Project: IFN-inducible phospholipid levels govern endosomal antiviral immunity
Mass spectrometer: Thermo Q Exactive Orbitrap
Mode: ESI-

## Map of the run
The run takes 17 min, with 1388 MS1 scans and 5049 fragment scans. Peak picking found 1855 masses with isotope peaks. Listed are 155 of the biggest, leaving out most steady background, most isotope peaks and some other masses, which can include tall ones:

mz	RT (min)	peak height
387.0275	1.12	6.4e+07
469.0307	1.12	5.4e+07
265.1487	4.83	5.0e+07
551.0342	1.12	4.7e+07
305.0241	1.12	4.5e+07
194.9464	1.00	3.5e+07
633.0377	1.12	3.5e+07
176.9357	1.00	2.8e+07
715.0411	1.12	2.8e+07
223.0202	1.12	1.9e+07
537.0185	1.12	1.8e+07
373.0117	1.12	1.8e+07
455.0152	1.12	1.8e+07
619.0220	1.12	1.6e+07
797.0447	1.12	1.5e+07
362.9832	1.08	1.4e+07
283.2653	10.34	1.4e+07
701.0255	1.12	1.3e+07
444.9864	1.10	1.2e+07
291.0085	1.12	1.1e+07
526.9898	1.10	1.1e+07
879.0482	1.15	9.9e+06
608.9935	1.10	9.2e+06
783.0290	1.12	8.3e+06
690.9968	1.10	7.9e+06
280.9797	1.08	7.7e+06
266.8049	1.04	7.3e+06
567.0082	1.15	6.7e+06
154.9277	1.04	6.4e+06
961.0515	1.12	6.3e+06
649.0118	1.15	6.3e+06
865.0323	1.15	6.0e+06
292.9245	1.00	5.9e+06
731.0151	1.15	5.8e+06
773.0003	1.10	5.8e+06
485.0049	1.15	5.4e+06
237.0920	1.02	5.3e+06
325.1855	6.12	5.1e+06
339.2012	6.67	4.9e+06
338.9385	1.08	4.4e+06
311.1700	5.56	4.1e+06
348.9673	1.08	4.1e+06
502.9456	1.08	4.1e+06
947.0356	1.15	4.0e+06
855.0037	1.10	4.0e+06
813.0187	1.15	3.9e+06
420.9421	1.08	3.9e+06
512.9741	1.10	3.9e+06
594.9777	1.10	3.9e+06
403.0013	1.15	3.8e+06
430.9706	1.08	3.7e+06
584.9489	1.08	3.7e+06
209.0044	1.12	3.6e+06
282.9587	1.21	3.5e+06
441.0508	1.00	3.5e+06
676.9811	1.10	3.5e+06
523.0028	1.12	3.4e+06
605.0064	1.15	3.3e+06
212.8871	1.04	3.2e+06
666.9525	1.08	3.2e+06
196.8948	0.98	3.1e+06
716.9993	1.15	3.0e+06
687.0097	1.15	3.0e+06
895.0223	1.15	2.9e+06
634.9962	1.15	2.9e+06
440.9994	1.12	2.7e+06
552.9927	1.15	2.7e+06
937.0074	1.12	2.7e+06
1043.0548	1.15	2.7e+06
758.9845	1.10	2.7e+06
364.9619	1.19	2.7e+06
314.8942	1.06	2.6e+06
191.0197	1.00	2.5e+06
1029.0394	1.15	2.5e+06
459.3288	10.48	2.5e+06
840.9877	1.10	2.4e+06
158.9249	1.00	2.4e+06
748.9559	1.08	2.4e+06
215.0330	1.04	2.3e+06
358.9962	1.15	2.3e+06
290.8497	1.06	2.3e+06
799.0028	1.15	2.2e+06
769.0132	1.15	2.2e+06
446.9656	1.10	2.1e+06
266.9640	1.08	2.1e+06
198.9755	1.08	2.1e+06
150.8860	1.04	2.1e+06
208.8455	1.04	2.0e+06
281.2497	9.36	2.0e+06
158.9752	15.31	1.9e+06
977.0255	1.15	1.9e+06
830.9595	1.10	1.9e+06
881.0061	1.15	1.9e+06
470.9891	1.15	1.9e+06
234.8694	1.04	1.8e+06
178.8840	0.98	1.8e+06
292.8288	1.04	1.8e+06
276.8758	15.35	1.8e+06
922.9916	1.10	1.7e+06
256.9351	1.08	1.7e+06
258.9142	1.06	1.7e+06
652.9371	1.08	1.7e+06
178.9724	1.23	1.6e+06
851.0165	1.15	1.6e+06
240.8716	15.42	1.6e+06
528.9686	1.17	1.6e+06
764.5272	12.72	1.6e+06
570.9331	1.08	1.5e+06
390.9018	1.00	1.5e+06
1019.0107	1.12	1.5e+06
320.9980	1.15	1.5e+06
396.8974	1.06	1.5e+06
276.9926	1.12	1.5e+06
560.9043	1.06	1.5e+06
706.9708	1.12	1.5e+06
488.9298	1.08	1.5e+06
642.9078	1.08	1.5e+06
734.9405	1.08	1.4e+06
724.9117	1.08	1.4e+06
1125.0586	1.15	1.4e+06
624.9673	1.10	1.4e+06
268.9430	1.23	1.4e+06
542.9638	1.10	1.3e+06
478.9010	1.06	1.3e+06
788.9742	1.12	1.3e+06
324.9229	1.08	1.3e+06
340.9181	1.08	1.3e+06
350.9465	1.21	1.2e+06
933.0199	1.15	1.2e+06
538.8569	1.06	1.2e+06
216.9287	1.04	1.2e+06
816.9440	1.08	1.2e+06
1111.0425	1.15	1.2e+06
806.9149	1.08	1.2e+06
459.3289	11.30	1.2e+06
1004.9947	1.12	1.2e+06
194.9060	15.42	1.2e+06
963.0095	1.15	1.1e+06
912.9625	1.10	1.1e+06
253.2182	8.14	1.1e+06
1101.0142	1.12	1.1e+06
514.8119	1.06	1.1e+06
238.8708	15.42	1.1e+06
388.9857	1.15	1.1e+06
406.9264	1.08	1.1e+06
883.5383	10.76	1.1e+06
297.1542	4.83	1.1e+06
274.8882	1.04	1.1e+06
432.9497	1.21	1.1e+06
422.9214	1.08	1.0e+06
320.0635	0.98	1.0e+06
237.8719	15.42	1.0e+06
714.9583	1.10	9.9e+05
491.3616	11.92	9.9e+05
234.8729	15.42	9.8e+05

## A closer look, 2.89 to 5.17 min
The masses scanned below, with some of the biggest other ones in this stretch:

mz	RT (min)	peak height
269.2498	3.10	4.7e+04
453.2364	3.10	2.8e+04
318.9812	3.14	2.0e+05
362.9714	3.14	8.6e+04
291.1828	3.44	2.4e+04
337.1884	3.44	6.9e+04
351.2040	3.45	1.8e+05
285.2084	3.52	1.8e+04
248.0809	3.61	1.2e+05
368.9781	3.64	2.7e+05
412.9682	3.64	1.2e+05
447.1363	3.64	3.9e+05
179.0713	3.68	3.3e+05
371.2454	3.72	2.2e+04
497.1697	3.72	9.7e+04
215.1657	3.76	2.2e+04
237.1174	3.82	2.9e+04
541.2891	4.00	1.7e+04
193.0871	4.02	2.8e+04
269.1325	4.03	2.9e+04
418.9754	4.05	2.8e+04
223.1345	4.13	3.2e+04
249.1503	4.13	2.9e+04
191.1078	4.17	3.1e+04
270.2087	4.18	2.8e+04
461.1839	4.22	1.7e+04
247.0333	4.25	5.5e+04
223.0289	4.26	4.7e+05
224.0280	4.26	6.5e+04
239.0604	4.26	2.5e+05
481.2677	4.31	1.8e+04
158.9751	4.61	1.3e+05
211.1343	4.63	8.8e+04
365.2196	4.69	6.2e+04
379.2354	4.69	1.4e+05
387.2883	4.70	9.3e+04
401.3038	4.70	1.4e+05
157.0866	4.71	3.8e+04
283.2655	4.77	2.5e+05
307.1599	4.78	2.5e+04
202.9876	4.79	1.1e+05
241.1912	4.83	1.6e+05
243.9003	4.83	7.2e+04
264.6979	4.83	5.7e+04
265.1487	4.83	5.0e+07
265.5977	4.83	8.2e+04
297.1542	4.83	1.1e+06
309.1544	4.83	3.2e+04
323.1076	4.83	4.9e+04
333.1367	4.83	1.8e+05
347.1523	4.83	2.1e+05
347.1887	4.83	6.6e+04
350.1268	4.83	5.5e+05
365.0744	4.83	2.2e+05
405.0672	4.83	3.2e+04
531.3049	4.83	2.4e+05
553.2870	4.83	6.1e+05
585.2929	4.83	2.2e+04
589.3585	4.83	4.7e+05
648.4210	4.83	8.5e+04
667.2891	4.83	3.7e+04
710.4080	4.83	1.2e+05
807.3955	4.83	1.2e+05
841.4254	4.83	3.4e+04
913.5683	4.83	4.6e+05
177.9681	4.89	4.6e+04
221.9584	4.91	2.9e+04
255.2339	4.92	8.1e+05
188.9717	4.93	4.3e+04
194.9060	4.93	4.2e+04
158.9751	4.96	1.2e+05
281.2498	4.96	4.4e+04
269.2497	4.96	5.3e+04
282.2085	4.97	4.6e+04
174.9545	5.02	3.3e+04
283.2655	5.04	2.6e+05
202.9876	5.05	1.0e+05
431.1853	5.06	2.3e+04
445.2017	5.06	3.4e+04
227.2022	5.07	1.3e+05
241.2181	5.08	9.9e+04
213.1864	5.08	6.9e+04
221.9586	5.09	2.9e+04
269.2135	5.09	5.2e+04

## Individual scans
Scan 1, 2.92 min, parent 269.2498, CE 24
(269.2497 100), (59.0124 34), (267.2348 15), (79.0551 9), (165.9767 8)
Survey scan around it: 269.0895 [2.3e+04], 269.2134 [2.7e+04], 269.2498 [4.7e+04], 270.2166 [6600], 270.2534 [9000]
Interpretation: Ion formula C17H33O2-; adduct and structure open. The spectrum may be mixed.

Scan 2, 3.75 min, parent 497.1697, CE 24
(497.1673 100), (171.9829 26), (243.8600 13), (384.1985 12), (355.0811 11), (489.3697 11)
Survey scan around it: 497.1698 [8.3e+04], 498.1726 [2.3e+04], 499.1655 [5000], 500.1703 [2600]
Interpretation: Ion formula probably C24H33O7S2-.

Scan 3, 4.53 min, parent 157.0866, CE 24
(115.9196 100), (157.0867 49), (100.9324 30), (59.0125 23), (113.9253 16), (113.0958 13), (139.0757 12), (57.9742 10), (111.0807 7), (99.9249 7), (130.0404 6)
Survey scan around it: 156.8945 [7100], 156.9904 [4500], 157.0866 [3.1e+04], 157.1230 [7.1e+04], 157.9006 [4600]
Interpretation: Formula: undetermined. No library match. The spectrum may be mixed.

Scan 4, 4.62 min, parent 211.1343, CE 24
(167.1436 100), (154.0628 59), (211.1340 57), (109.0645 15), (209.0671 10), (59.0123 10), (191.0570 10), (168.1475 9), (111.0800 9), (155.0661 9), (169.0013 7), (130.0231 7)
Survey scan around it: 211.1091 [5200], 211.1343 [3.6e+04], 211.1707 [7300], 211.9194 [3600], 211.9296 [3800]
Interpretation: Precursor loses CO2 to 167.1436. Formula: undetermined. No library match.

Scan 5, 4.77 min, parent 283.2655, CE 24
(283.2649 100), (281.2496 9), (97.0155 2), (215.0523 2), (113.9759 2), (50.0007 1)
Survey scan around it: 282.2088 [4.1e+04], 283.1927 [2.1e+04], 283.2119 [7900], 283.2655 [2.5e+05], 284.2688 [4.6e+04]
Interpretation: Ion C18H35O2-, likely [M-H]- of C18H36O2; structure open.

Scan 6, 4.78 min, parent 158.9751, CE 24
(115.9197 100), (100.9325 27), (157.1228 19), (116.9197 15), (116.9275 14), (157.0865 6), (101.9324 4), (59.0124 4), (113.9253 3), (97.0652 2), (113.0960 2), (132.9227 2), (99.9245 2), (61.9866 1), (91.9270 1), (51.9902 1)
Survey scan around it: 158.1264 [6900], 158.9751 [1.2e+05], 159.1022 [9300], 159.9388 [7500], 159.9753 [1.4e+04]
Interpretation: Reads as inorganic or metal-containing ion. Confidence 0.80.

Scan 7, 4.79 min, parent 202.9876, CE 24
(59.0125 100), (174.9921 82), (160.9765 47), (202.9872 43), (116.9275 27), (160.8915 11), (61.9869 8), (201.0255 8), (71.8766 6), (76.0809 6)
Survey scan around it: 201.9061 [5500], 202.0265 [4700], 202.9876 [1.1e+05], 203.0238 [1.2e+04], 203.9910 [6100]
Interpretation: Precursor loses CO to 174.9921, C2H2O to 160.9765. Formula: undetermined. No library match.

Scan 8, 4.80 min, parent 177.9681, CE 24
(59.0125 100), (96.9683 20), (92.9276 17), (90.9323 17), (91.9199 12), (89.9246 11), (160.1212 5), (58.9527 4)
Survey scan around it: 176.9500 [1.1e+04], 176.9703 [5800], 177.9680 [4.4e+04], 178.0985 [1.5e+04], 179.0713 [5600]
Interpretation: Reads as inorganic or metal-containing ion. Confidence 0.80.

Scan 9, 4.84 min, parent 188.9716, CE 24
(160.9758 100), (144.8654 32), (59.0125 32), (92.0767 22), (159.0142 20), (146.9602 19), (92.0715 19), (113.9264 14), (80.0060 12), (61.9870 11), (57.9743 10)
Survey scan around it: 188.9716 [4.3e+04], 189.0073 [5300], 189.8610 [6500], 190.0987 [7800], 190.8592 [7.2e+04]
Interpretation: Precursor loses CO to 160.9758, C2H2O to 146.9602. Formula: undetermined. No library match.

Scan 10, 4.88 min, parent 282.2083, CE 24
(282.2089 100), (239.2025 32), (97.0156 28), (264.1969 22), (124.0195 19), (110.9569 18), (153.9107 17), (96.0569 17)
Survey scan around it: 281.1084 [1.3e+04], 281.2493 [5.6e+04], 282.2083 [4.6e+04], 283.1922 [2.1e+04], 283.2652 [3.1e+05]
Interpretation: Ion formula probably C16H28NO3-. This scan alone may not settle the call.

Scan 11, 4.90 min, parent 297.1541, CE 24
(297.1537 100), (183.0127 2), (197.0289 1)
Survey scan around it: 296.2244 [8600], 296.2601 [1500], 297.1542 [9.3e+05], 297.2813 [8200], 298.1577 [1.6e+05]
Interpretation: Ion C16H25O3S-, likely [M-H]- of C16H26O3S; structure open. Confidence 0.93. Likely class: Benzene and substituted derivatives. This scan alone may not settle the call.
Candidates for C16H26O3S [M-H]-, with the chance of each:
  4-decan-2-ylbenzenesulfonic acid, CCCCCCCCC(C)c1ccc(S(=O)(=O)O)cc1, p=0.16
  4-decan-3-ylbenzenesulfonic acid, CCCCCCCC(CC)c1ccc(S(=O)(=O)O)cc1, p=0.06
  C10-LAS, CCCCCCC(CCC)c1ccc(S(=O)(=O)O)cc1, p=0.04
  4-decan-5-ylbenzenesulfonic acid, CCCCCC(CCCC)c1ccc(S(=O)(=O)O)cc1, p=0.03
  other, p=0.71
Assigned peaks:
  m/z 183.0127 C8H7O3S-
  m/z 297.1537 precursor

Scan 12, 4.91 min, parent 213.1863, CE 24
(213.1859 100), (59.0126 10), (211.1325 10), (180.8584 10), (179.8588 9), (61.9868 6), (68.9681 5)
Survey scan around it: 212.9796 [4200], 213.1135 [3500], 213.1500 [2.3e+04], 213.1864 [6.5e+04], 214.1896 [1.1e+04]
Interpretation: Ion formula probably C13H25O2-. This scan alone may not settle the call.

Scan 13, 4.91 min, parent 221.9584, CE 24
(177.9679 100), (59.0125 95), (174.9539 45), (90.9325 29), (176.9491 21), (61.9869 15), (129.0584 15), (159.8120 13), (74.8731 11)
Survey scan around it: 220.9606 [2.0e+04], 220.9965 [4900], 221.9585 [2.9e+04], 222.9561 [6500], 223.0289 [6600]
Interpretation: Reads as inorganic or metal-containing ion. Confidence 0.80.

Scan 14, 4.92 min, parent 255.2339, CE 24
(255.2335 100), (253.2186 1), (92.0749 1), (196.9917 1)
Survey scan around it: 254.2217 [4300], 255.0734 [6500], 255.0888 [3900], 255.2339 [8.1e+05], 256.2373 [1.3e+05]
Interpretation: Ion formula probably C16H31O2-.

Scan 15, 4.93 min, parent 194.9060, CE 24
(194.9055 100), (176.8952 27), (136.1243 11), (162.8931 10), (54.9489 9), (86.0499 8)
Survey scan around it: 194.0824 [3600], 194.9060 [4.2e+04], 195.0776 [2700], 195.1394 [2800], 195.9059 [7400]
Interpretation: Reads as inorganic or metal-containing ion. Confidence 0.65.

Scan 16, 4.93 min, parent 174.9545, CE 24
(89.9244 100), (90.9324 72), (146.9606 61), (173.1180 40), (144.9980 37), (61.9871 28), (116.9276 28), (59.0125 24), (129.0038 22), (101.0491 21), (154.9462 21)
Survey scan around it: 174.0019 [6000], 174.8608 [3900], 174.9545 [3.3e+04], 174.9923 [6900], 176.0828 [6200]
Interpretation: Reads as inorganic or metal-containing ion. Confidence 0.80.

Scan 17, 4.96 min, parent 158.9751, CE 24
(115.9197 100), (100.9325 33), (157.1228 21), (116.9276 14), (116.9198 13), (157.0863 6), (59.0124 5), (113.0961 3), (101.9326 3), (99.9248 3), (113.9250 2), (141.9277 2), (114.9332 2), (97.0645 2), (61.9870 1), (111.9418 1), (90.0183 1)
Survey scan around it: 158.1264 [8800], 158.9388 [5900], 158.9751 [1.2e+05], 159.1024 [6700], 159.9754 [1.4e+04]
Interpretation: Reads as inorganic or metal-containing ion. Confidence 0.80.

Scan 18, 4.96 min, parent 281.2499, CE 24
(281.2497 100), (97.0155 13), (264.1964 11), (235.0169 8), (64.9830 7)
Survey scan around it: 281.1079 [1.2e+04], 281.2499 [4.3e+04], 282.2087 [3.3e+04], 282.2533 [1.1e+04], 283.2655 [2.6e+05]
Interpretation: Ion formula probably C18H33O2-.

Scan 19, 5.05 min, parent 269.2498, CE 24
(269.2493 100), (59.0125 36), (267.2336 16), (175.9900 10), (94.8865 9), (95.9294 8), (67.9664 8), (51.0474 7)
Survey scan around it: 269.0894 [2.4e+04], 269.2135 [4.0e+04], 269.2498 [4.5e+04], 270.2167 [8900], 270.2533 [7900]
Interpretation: Ion formula probably C17H33O2-. The spectrum may be mixed.

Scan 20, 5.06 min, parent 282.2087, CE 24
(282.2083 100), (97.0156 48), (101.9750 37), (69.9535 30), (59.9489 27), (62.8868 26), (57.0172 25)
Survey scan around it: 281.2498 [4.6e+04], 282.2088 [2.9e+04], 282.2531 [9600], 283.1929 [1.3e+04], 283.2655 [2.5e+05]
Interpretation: Ion formula C16H28NO3-; adduct and structure open. This scan alone may not settle the call.

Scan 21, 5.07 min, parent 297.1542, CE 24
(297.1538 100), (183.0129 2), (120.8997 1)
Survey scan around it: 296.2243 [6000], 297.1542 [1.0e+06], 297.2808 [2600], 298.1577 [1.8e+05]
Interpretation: Ion C16H25O3S-, likely [M-H]- of C16H26O3S; structure open. This scan alone may not settle the call. Confidence 0.93.
Candidates for C16H26O3S [M-H]-, with the chance of each:
  4-decan-2-ylbenzenesulfonic acid, CCCCCCCCC(C)c1ccc(S(=O)(=O)O)cc1, p=0.16
  4-decan-3-ylbenzenesulfonic acid, CCCCCCCC(CC)c1ccc(S(=O)(=O)O)cc1, p=0.06
  C10-LAS, CCCCCCC(CCC)c1ccc(S(=O)(=O)O)cc1, p=0.04
  4-decan-5-ylbenzenesulfonic acid, CCCCCC(CCCC)c1ccc(S(=O)(=O)O)cc1, p=0.03
  other, p=0.71
Assigned peaks:
  m/z 183.0129 C8H7O3S-
  m/z 297.1538 precursor

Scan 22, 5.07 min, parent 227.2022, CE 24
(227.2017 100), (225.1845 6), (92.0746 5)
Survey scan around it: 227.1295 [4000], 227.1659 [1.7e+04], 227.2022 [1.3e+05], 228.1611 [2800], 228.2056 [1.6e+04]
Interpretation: Ion formula probably C14H27O2-. This scan alone may not settle the call.

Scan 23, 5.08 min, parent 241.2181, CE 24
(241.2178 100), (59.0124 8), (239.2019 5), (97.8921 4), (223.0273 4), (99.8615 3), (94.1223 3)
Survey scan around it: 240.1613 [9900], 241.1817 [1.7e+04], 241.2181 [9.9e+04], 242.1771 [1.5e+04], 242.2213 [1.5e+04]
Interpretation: Ion formula probably C15H29O2-.

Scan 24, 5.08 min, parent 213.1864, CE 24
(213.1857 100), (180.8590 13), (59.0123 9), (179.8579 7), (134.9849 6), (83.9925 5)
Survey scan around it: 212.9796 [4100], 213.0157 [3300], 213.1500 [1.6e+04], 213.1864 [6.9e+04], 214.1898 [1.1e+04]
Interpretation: Ion formula C13H25O2-; adduct and structure open. This scan alone may not settle the call.

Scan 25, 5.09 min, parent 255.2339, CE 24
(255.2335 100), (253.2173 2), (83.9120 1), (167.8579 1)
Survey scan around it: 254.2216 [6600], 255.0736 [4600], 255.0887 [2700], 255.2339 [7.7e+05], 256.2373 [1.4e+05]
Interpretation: Ion formula probably C16H31O2-.

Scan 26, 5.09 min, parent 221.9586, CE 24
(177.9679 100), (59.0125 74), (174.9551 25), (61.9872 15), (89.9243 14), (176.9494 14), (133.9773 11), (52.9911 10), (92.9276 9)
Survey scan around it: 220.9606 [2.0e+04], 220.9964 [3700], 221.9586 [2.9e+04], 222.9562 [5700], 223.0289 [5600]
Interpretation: Reads as inorganic or metal-containing ion. Confidence 0.80.

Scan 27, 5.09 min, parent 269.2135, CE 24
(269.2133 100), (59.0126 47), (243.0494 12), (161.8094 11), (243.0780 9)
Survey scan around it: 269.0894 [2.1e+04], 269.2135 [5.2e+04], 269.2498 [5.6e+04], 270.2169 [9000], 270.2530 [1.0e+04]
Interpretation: Ion formula probably C16H29O3-. The spectrum may be mixed.

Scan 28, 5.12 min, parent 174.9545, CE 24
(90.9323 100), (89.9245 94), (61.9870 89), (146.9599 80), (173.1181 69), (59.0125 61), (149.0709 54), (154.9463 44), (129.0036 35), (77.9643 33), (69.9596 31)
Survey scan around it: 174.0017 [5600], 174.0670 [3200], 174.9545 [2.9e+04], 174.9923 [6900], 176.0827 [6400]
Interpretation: Reads as inorganic or metal-containing ion. Confidence 0.80.

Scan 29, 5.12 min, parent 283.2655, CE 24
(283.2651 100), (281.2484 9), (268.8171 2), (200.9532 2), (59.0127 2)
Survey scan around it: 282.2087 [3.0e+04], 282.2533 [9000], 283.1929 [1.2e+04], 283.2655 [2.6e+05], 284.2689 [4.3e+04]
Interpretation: Ion C18H35O2-, likely [M-H]- of C18H36O2; structure open.

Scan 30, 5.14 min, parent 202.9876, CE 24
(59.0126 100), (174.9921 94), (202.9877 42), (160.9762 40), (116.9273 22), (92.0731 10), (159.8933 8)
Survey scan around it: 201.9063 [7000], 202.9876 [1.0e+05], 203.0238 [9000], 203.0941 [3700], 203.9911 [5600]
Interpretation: Precursor loses CO to 174.9921, C2H2O to 160.9762. Formula: undetermined. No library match.

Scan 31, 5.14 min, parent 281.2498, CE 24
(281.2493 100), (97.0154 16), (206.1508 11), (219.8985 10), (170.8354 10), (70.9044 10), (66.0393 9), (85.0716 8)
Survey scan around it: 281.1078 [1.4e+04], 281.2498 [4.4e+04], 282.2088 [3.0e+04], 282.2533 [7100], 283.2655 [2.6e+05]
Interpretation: Ion formula probably C18H33O2-.

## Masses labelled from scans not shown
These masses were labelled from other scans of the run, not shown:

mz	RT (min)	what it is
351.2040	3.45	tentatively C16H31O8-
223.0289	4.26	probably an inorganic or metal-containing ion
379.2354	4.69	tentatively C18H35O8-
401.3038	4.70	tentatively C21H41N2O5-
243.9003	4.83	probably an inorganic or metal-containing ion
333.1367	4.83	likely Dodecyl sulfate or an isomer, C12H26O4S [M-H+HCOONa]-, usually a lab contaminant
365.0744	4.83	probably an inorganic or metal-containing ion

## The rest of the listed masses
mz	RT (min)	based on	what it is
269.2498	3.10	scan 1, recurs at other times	probably C17H33O2- (the spectrum may be mixed) (perhaps background, or a peak's tail)
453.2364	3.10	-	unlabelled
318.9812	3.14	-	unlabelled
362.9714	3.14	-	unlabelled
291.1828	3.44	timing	probably [M-H]- of the molecule that gives 351.2040 (tentatively C14H28O6)
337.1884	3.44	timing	probably [M+HCOO]- of the molecule that gives 351.2040 (tentatively C14H28O6)
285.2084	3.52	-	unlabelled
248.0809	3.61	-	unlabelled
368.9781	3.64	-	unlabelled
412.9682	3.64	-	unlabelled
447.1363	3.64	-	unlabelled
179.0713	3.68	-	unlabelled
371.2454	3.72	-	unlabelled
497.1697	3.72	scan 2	tentatively C24H33O7S2-
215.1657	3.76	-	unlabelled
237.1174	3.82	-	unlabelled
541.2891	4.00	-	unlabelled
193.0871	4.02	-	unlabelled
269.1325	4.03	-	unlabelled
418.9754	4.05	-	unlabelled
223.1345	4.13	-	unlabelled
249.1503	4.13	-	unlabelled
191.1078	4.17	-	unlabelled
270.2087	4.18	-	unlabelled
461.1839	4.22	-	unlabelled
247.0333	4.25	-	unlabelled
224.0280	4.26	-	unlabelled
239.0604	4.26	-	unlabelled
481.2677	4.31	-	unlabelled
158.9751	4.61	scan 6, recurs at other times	probably an inorganic or metal-containing ion (perhaps background, or a peak's tail)
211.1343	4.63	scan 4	unlabelled
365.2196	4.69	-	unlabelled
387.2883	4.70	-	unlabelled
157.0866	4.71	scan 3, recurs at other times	unlabelled (perhaps background, or a peak's tail)
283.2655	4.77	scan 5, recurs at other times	probably C18H36O2 [M-H]- (perhaps background, or a peak's tail)
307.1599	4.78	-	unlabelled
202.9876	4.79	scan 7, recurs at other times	unlabelled (perhaps background, or a peak's tail)
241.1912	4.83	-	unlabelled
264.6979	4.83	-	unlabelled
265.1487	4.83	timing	probably [M-H]- of the molecule that gives 333.1367 (likely Dodecyl sulfate or an isomer), usually a lab contaminant
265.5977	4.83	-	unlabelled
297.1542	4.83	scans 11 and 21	probably C16H26O3S [M-H]-
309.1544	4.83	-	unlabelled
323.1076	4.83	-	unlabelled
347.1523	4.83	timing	probably [M-H+CH3COONa]- of the molecule that gives 333.1367 (likely Dodecyl sulfate or an isomer), usually a lab contaminant
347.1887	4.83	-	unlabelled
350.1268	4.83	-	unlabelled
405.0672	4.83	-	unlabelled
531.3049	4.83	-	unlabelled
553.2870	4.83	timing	probably [2M+Na-2H]- of the molecule that gives 333.1367 (likely Dodecyl sulfate or an isomer), usually a lab contaminant
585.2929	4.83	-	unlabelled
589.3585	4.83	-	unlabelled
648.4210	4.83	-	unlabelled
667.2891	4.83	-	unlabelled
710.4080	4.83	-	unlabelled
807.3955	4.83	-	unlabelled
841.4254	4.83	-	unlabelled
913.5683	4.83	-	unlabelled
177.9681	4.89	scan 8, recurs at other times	probably an inorganic or metal-containing ion (perhaps background, or a peak's tail)
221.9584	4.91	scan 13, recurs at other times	probably an inorganic or metal-containing ion (perhaps background, or a peak's tail)
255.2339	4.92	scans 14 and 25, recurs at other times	tentatively C16H31O2- (perhaps background, or a peak's tail)
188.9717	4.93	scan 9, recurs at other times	unlabelled (perhaps background, or a peak's tail)
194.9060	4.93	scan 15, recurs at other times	probably an inorganic or metal-containing ion (perhaps background, or a peak's tail)
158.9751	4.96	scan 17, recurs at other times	probably an inorganic or metal-containing ion (perhaps background, or a peak's tail)
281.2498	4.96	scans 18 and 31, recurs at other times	tentatively C18H33O2- (perhaps background, or a peak's tail)
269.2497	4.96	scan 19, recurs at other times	tentatively C17H33O2- (the spectrum may be mixed) (perhaps background, or a peak's tail)
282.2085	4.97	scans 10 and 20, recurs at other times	tentatively C16H28NO3- (perhaps background, or a peak's tail)
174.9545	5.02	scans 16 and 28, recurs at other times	probably an inorganic or metal-containing ion (perhaps background, or a peak's tail)
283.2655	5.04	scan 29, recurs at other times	probably C18H36O2 [M-H]- (perhaps background, or a peak's tail)
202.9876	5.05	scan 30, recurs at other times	unlabelled (perhaps background, or a peak's tail)
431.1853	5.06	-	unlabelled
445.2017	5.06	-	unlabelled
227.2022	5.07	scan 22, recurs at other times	tentatively C14H27O2- (perhaps background, or a peak's tail)
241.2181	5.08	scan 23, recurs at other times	tentatively C15H29O2- (perhaps background, or a peak's tail)
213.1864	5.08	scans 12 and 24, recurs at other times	tentatively C13H25O2- (perhaps background, or a peak's tail)
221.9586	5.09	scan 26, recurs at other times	probably an inorganic or metal-containing ion (perhaps background, or a peak's tail)
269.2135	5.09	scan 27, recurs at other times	tentatively C16H29O3- (the spectrum may be mixed) (perhaps background, or a peak's tail)

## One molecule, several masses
- At 3.45 min, 3 masses probably come from one molecule, C14H28O6: 351.2040 [M+CH3COO]-, 291.1828 [M-H]- and 337.1884 [M+HCOO]-.
- At 4.83 min, 4 masses probably come from one molecule, likely Dodecyl sulfate or an isomer (C12H26O4S), usually a lab contaminant: 333.1367 [M-H+HCOONa]-, 265.1487 [M-H]-, 347.1523 [M-H+CH3COONa]- and 553.2870 [2M+Na-2H]-.